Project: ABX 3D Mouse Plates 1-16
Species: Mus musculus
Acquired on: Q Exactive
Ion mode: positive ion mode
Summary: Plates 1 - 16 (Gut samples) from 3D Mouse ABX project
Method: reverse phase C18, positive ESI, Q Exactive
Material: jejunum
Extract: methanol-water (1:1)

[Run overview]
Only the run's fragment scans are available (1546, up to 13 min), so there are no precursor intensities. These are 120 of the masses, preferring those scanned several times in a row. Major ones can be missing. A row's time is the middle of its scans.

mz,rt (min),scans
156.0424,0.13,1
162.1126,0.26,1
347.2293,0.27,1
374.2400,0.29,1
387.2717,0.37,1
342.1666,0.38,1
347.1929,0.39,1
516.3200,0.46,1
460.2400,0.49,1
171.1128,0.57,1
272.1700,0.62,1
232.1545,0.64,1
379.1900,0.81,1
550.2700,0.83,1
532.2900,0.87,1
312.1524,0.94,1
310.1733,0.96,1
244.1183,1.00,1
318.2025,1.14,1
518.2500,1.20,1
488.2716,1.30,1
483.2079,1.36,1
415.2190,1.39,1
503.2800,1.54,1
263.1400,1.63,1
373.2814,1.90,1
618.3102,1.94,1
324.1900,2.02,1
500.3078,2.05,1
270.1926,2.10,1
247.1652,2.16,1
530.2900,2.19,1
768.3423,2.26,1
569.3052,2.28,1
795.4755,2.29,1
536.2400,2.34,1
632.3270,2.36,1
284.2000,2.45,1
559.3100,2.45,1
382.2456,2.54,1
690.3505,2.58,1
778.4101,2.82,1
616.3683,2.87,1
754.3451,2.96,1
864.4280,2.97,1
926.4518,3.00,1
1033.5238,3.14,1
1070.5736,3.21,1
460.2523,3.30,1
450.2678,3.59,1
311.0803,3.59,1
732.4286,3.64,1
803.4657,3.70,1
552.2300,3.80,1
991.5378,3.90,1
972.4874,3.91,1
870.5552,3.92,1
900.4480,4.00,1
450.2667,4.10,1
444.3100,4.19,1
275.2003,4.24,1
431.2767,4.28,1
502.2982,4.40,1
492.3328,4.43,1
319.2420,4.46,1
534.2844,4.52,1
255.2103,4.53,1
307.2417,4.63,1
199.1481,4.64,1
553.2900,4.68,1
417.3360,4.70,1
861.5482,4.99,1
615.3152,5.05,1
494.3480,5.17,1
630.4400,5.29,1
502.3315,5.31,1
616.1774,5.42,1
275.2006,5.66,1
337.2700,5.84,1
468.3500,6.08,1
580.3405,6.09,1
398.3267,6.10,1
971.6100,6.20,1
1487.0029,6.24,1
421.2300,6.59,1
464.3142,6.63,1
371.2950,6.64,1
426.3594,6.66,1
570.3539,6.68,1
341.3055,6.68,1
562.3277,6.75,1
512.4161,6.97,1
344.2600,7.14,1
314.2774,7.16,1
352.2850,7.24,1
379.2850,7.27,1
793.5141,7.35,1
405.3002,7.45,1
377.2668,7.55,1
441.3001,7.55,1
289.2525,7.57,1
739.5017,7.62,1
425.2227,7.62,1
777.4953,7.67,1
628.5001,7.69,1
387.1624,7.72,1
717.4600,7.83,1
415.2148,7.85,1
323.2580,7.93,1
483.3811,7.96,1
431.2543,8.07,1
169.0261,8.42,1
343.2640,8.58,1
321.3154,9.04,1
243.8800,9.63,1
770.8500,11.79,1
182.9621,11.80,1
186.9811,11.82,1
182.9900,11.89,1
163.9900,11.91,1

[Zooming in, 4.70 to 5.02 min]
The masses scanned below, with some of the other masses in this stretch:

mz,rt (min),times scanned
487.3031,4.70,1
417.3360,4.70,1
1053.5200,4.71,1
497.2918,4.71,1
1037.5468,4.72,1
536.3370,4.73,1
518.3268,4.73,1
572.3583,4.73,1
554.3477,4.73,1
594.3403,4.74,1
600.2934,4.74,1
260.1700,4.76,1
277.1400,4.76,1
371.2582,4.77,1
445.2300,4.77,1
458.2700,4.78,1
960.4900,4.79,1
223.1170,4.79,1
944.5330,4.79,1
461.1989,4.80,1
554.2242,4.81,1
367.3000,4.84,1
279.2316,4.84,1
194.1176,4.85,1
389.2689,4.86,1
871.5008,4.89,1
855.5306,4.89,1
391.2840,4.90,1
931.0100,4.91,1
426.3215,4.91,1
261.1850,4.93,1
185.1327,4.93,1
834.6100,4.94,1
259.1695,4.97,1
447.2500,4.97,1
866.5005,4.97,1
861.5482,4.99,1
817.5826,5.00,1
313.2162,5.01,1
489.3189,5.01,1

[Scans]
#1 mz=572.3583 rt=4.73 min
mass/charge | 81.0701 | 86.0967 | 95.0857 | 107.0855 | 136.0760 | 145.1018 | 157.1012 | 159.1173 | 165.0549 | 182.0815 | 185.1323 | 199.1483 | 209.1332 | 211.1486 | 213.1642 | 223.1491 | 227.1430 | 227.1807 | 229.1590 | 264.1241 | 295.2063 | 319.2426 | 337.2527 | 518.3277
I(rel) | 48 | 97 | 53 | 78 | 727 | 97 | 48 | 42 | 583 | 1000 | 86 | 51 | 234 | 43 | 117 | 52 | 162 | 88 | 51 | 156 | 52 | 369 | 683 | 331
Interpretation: Neutral formula C33H49NO7 ([M+H]+); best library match Tyr-CA, SMILES CC(CCC(=O)NC(Cc1ccc(O)cc1)C(=O)O)C1CCC2C3C(O)CC4CC(O)CCC4(C)C3CC(O)C12C.
Fragment ions:
- 81.0701 = C6H9+
- 95.0857 = C7H11+
- 107.0855 = C8H11+
- 136.0760 = C8H10NO+ tyrosine immonium
- 145.1018 = C11H13+
- 157.1012 = C12H13+
- 159.1173 = C12H15+
- 165.0549 = C9H9O3+
- 182.0815 = C9H12NO3+
- 185.1323 = C14H17+
- 199.1483 = C15H19+
- 209.1332 = C16H17+
- 211.1486 = C16H19+
- 213.1642 = C16H21+
- 223.1491 = C17H19+
- 227.1430 = C16H19O+
- 227.1807 = C17H23+
- 229.1590 = C16H21O+
- 264.1241 = C14H18NO4+
- 295.2063 = C21H27O+
- 319.2426 = C24H31+
- 337.2527 = C24H33O+
- 518.3277 = C33H44NO4+ loss of 3 H2O

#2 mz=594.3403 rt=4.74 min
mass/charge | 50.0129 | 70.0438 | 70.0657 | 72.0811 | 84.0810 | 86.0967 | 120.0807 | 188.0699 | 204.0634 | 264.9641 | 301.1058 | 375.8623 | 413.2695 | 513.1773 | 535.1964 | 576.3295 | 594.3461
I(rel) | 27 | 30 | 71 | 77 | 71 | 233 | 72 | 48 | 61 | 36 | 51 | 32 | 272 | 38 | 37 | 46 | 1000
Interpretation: Comes out with scan 1, and the two masses fit one molecule, C33H49NO7, as [M+H]+ there and [M+Na]+ here. Without that clue: Neutral losses: H2O to 576.3295. Candidate ion formulas, none certain: C33H49NNaO7+, score 0.69. The first would be C33H49NO7 as [M+Na]+. If C33H49NNaO7+: peaks explained: 576.3295 C33H47NNaO6+, 413.2695 C26H37O4+, 301.1058 C15H18NaO5+, 204.0634 C9H11NNaO3+, 188.0699 C11H10NO2+, 120.0807 C8H10N+, 86.0967 C5H12N+, 84.0810 C5H10N+, 72.0811 C4H10N+, 70.0657 C4H8N+.

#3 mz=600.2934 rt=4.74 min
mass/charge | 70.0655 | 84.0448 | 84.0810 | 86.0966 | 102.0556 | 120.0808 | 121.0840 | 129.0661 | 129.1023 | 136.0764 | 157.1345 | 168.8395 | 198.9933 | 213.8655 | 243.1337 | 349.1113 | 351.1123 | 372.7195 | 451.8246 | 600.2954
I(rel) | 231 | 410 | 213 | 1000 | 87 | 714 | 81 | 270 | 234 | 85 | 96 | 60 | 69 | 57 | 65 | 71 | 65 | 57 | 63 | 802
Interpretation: Low-mass fragments fit 136.0764 C8H10NO+, 129.0661 C5H9N2O2+, 120.0808 C8H10N+, 102.0556 C4H8NO2+, 86.0966 C5H12N+, 84.0810 C5H10N+, 84.0448 C4H6NO+, 70.0655 C4H8N+. Commonly read as 120.0808 (phenylalanine immonium), 86.0966 (leucine or isoleucine immonium), 84.0810 (lysine or pipecolate immonium), though other structures fit.

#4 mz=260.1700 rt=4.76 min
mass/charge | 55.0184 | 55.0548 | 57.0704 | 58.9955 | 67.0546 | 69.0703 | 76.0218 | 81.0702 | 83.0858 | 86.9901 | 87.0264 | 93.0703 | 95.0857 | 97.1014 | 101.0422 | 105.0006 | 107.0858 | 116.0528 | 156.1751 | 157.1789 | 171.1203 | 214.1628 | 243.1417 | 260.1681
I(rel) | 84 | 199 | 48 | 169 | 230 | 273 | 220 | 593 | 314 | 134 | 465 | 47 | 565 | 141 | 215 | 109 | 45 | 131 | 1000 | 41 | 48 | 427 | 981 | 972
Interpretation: Low-mass fragments fit 156.1751 C10H22N+, 97.1014 C7H13+, 83.0858 C6H11+, 81.0702 C6H9+, 69.0703 C5H9+, 67.0546 C5H7+, 55.0548 C4H7+, 55.0184 C3H3O+.

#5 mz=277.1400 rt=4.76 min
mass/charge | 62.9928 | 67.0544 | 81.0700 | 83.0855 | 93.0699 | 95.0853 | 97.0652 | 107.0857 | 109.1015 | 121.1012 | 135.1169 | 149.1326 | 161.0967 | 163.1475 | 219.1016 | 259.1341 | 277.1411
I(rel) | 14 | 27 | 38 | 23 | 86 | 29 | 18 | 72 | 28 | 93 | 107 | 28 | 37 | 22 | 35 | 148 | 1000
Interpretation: Likely formula C14H22O4 ([M+Na]+, ion C14H22NaO4+). This scan alone may not settle the call.
Fragment ions:
- 67.0544 = C5H7+
- 81.0700 = C6H9+
- 83.0855 = C6H11+
- 93.0699 = C7H9+
- 95.0853 = C7H11+
- 97.0652 = C6H9O+
- 107.0857 = C8H11+
- 109.1015 = C8H13+
- 121.1012 = C9H13+
- 135.1169 = C10H15+
- 149.1326 = C11H17+
- 161.0967 = C11H13O+
- 163.1475 = C12H19+
- 277.1411 = precursor

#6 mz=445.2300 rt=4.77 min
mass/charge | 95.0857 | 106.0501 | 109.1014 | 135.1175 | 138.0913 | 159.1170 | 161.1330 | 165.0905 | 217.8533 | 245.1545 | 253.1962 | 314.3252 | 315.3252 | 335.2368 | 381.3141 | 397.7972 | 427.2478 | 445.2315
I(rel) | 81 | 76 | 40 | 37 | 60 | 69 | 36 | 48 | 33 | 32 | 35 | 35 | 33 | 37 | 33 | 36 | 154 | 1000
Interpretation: Low-mass fragments fit 161.1330 C12H17+, 159.1170 C12H15+, 138.0913 C8H12NO+, 135.1175 C10H15+, 109.1014 C8H13+, 106.0501 C3H8NO3+, 95.0857 C7H11+.

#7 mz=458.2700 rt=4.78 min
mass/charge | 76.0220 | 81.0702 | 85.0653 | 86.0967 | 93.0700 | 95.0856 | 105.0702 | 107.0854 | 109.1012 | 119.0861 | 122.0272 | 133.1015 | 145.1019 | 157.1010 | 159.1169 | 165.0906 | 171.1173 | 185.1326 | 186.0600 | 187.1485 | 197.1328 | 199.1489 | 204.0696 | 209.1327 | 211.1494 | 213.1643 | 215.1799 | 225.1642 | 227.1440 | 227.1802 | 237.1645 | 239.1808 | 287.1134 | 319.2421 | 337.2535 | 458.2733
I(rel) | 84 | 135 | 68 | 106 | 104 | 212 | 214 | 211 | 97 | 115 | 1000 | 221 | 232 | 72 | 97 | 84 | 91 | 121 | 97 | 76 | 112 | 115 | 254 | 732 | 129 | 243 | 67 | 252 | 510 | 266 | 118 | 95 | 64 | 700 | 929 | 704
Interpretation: Tentative composition C27H40NO3S+.
Fragment ions:
- 76.0220 = C2H6NS+
- 81.0702 = C6H9+
- 85.0653 = C5H9O+
- 86.0967 = C5H12N+
- 93.0700 = C7H9+
- 95.0856 = C7H11+
- 105.0702 = C8H9+
- 107.0854 = C8H11+
- 109.1012 = C8H13+
- 119.0861 = C9H11+
- 122.0272 = C3H8NO2S+
- 133.1015 = C10H13+
- 145.1019 = C11H13+
- 157.1010 = C12H13+
- 159.1169 = C12H15+
- 165.0906 = C10H13O2+
- 171.1173 = C13H15+
- 185.1326 = C14H17+
- 187.1485 = C14H19+
- 197.1328 = C15H17+
- 199.1489 = C15H19+
- 204.0696 = C8H14NO3S+
- 209.1327 = C16H17+
- 211.1494 = C16H19+
- 213.1643 = C16H21+
- 215.1799 = C16H23+
- 225.1642 = C17H21+
- 227.1440 = C16H19O+
- 227.1802 = C17H23+
- 237.1645 = C18H21+
- 239.1808 = C18H23+
- 319.2421 = C24H31+
- 337.2535 = C24H33O+
- 458.2733 = precursor

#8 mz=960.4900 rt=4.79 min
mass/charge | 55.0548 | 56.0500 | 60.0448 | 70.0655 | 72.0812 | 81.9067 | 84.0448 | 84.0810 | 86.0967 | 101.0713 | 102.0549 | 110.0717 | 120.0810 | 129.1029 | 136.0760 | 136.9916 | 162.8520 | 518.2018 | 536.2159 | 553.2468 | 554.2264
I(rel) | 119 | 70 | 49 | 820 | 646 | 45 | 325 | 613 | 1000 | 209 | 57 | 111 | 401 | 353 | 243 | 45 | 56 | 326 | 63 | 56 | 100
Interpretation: Low-mass fragments fit 136.0760 C8H10NO+, 120.0810 C8H10N+, 102.0549 C4H8NO2+, 101.0713 C4H9N2O+, 86.0967 C5H12N+, 84.0810 C5H10N+, 84.0448 C4H6NO+, 72.0812 C4H10N+, 70.0655 C4H8N+, 56.0500 C3H6N+, 55.0548 C4H7+. Commonly read as 136.0760 (tyrosine immonium), 120.0810 (phenylalanine immonium), 86.0967 (leucine or isoleucine immonium), though other structures fit.

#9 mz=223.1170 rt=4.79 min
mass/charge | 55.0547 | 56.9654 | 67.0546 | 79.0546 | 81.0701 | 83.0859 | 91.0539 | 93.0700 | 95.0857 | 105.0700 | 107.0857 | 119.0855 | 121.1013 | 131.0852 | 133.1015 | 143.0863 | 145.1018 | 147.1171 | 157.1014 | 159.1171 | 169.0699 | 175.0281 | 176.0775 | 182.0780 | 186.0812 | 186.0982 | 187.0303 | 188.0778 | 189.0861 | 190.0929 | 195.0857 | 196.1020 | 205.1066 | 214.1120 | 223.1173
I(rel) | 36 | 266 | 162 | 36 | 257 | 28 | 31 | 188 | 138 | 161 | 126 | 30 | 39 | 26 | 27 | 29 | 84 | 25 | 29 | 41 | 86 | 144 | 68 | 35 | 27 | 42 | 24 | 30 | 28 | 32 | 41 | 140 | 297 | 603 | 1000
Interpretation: Neutral losses: H2O to 205.1066. Low-mass fragments fit 159.1171 C12H15+, 145.1018 C11H13+, 121.1013 C9H13+, 119.0855 C9H11+, 107.0857 C8H11+, 105.0700 C8H9+, 95.0857 C7H11+, 93.0700 C7H9+, 81.0701 C6H9+, 79.0546 C6H7+, 67.0546 C5H7+, 55.0547 C4H7+.

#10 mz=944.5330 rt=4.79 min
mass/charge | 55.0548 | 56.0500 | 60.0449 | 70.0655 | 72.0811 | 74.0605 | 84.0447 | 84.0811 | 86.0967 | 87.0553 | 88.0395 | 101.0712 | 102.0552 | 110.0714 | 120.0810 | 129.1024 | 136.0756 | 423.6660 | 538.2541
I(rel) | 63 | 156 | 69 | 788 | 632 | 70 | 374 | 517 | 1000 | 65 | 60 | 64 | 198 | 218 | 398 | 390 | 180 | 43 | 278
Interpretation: Low-mass fragments fit 136.0756 C8H10NO+, 120.0810 C8H10N+, 110.0714 C5H8N3+, 102.0552 C4H8NO2+, 101.0712 C4H9N2O+, 88.0395 C3H6NO2+, 87.0553 C3H7N2O+, 86.0967 C5H12N+, 84.0811 C5H10N+, 84.0447 C4H6NO+, 74.0605 C3H8NO+, 72.0811 C4H10N+, 70.0655 C4H8N+, 60.0449 C2H6NO+, 56.0500 C3H6N+, 55.0548 C4H7+. Commonly read as 136.0756 (tyrosine immonium), 120.0810 (phenylalanine immonium), 110.0714 (histidine immonium), though other structures fit.

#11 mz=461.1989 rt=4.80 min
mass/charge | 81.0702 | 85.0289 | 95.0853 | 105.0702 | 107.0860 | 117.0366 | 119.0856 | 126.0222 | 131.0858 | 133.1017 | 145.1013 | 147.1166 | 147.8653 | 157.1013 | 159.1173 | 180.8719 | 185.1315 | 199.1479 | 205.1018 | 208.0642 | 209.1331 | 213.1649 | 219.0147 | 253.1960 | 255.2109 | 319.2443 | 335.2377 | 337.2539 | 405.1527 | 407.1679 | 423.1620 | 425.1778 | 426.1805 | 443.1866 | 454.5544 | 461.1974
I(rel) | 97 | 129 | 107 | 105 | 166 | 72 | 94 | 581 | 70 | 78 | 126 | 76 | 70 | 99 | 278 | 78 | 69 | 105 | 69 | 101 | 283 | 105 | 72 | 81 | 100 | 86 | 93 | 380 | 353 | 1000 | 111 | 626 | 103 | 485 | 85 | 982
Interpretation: Neutral losses: 2 H2O to 425.1778, 3 H2O to 407.1679. Low-mass fragments fit 159.1173 C12H15+, 157.1013 C12H13+, 147.1166 C11H15+, 145.1013 C11H13+, 133.1017 C10H13+, 131.0858 C10H11+, 119.0856 C9H11+, 107.0860 C8H11+, 105.0702 C8H9+, 95.0853 C7H11+, 85.0289 C4H5O2+, 81.0702 C6H9+.

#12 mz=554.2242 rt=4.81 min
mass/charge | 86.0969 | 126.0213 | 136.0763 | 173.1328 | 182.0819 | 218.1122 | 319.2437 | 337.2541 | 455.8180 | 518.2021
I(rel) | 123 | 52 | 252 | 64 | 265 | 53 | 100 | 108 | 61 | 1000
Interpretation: Neutral losses: 2 H2O to 518.2021. Low-mass fragments fit 173.1328 C13H17+, 136.0763 C8H10NO+, 86.0969 C5H12N+. Commonly read as 136.0763 (tyrosine immonium), though other structures fit.

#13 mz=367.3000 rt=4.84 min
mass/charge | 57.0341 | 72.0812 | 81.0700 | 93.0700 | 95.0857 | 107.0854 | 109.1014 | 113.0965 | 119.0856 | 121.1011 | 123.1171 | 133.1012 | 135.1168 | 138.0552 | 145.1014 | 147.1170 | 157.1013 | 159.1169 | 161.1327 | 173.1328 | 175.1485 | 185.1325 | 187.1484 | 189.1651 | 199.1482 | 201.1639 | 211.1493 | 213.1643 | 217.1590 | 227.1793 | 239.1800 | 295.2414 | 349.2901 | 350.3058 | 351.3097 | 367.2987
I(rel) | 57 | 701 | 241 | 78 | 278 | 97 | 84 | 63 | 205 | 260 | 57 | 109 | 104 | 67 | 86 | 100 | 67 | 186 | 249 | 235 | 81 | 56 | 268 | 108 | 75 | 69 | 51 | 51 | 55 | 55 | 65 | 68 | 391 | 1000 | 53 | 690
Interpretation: Ion formula C26H39O+; adduct and structure open. This scan alone may not settle the call.
Fragment ions:
- 57.0341 = C3H5O+
- 81.0700 = C6H9+
- 93.0700 = C7H9+
- 95.0857 = C7H11+
- 107.0854 = C8H11+
- 109.1014 = C8H13+
- 113.0965 = C7H13O+
- 119.0856 = C9H11+
- 121.1011 = C9H13+
- 123.1171 = C9H15+
- 133.1012 = C10H13+
- 135.1168 = C10H15+
- 145.1014 = C11H13+
- 147.1170 = C11H15+
- 157.1013 = C12H13+
- 159.1169 = C12H15+
- 161.1327 = C12H17+
- 173.1328 = C13H17+
- 175.1485 = C13H19+
- 185.1325 = C14H17+
- 187.1484 = C14H19+
- 199.1482 = C15H19+
- 201.1639 = C15H21+
- 211.1493 = C16H19+
- 213.1643 = C16H21+
- 217.1590 = C15H21O+
- 227.1793 = C17H23+
- 239.1800 = C18H23+
- 295.2414 = C22H31+ loss of C4H8O
- 349.2901 = C26H37+ loss of H2O
- 367.2987 = precursor
Candidates for C26H42O3 [M+H-2H2O]+, with the chance of each:
- CCC(=O)CCC(C)C1CCC2C3C(O)C=C4CC(O)CCC4(C)C3CCC12C (in silico) 9%
- CC12CCC(O)CC1=CCC1C2CCC2(C)C(CCCC3(O)CCOC3)CCC12 4%
- none of these 87%

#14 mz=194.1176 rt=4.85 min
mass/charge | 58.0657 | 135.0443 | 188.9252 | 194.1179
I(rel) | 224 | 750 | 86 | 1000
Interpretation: [M]+ of C11H16NO2; best candidate, uncertain: (4-carboxyphenyl)methyl-trimethylazanium, C[N+](C)(C)Cc1ccc(C(=O)O)cc1.
Fragment ions:
- 58.0657 = C3H8N+
- 135.0443 = C8H7O2+ loss of C3H9N
- 194.1179 = precursor
Candidates for C11H16NO2 [M]+, with the chance of each:
- (4-carboxyphenyl)methyl-trimethylazanium, C[N+](C)(C)Cc1ccc(C(=O)O)cc1 57%
- (3-carboxyphenyl)methyl-trimethylazanium, C[N+](C)(C)Cc1cccc(C(=O)O)c1 6%
- none of these 37%

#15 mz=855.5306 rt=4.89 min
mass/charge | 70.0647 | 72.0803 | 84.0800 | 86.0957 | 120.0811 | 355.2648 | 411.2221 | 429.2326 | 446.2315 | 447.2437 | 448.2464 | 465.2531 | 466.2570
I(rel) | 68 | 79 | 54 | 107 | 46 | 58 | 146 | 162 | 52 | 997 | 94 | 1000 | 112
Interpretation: Low-mass fragments fit 72.0803 C4H10N+, 70.0647 C4H8N+.

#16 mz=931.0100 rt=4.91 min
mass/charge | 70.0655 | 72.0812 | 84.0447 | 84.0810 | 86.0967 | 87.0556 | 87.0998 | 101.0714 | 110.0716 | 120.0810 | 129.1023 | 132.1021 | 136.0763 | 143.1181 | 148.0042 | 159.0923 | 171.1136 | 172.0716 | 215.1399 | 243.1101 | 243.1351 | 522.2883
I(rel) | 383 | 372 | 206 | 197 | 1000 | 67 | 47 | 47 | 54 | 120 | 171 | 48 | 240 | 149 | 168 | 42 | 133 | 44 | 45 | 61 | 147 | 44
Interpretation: Low-mass fragments fit 143.1181 C7H15N2O+, 136.0763 C8H10NO+, 120.0810 C8H10N+, 110.0716 C5H8N3+, 87.0556 C3H7N2O+, 86.0967 C5H12N+, 84.0810 C5H10N+, 84.0447 C4H6NO+, 72.0812 C4H10N+, 70.0655 C4H8N+. Commonly read as 136.0763 (tyrosine immonium), 86.0967 (leucine or isoleucine immonium), 84.0810 (lysine or pipecolate immonium), though other structures fit.

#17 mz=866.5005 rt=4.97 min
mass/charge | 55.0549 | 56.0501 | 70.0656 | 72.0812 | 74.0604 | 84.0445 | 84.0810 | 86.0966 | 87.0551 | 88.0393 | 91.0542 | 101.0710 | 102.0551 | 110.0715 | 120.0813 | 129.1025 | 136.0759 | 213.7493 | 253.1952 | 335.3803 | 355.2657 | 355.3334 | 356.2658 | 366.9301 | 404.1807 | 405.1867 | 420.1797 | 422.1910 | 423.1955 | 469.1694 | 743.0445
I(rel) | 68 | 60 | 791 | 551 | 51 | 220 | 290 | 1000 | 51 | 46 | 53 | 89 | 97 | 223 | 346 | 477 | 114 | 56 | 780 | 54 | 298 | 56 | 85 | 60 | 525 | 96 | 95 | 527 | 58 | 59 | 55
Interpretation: Low-mass fragments fit 136.0759 C8H10NO+, 120.0813 C8H10N+, 110.0715 C5H8N3+, 102.0551 C4H8NO2+, 101.0710 C4H9N2O+, 91.0542 C7H7+, 87.0551 C3H7N2O+, 86.0966 C5H12N+, 84.0810 C5H10N+, 84.0445 C4H6NO+, 74.0604 C3H8NO+, 72.0812 C4H10N+, 70.0656 C4H8N+, 56.0501 C3H6N+, 55.0549 C4H7+. Commonly read as 120.0813 (phenylalanine immonium), 110.0715 (histidine immonium), 86.0966 (leucine or isoleucine immonium), though other structures fit.

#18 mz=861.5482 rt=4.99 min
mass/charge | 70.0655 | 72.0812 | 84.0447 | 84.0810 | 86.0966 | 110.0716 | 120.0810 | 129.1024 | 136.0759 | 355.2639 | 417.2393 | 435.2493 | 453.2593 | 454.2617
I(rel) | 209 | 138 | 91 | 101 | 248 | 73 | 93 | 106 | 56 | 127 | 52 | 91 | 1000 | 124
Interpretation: Low-mass fragments fit 136.0759 C8H10NO+, 120.0810 C8H10N+, 110.0716 C5H8N3+, 86.0966 C5H12N+, 84.0810 C5H10N+, 84.0447 C4H6NO+, 72.0812 C4H10N+, 70.0655 C4H8N+. Commonly read as 86.0966 (leucine or isoleucine immonium), 70.0655 (proline immonium), though other structures fit.

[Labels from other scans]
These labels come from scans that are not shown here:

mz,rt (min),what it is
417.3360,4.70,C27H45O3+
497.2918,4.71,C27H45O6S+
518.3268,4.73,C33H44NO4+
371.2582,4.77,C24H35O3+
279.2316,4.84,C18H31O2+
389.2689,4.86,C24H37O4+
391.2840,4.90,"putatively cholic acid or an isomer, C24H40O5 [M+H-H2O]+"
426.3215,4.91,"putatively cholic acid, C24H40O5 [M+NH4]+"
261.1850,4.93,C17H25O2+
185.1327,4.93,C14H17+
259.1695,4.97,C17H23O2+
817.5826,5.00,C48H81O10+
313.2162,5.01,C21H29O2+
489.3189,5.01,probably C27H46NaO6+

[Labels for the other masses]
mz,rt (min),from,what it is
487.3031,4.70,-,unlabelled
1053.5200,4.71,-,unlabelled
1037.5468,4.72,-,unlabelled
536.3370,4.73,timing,probably [M+H-2H2O]+ of the molecule that gives 572.3583 (putatively Tyr-CA)
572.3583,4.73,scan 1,"putatively Tyr-CA, C33H49NO7 [M+H]+"
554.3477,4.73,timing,probably [M+H-H2O]+ of the molecule that gives 572.3583 (putatively Tyr-CA)
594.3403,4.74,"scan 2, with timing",probably [M+Na]+ of the molecule that gives 572.3583 (putatively Tyr-CA)
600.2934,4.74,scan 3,unlabelled
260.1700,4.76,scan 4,unlabelled
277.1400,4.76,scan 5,probably C14H22O4 [M+Na]+
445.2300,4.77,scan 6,unlabelled
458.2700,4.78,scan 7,tentatively C27H40NO3S+
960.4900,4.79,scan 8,unlabelled
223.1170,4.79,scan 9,unlabelled
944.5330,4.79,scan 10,unlabelled
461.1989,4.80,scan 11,unlabelled
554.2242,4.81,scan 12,unlabelled
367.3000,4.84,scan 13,probably C26H39O+
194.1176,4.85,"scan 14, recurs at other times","tentatively (4-carboxyphenyl)methyl-trimethylazanium, C11H16NO2 [M]+, usually a lab contaminant (perhaps background, or a peak's tail)"
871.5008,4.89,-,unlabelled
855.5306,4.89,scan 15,unlabelled
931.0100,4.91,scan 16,unlabelled
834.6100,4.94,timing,probably [2M+NH4]+ of the molecule that gives 426.3215 (putatively cholic acid)
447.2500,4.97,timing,probably [M+K]+ of the molecule that gives 426.3215 (putatively cholic acid)
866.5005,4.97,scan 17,unlabelled
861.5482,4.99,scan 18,unlabelled

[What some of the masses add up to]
- At 4.73 min, 4 masses probably come from one molecule, putatively Tyr-CA (C33H49NO7): 572.3583 [M+H]+, 594.3403 [M+Na]+, 554.3477 [M+H-H2O]+ and 536.3370 [M+H-2H2O]+.
- At 4.91 min, 3 masses probably come from one molecule, putatively cholic acid (C24H40O5): 426.3215 [M+NH4]+, 447.2500 [M+K]+ and 834.6100 [2M+NH4]+.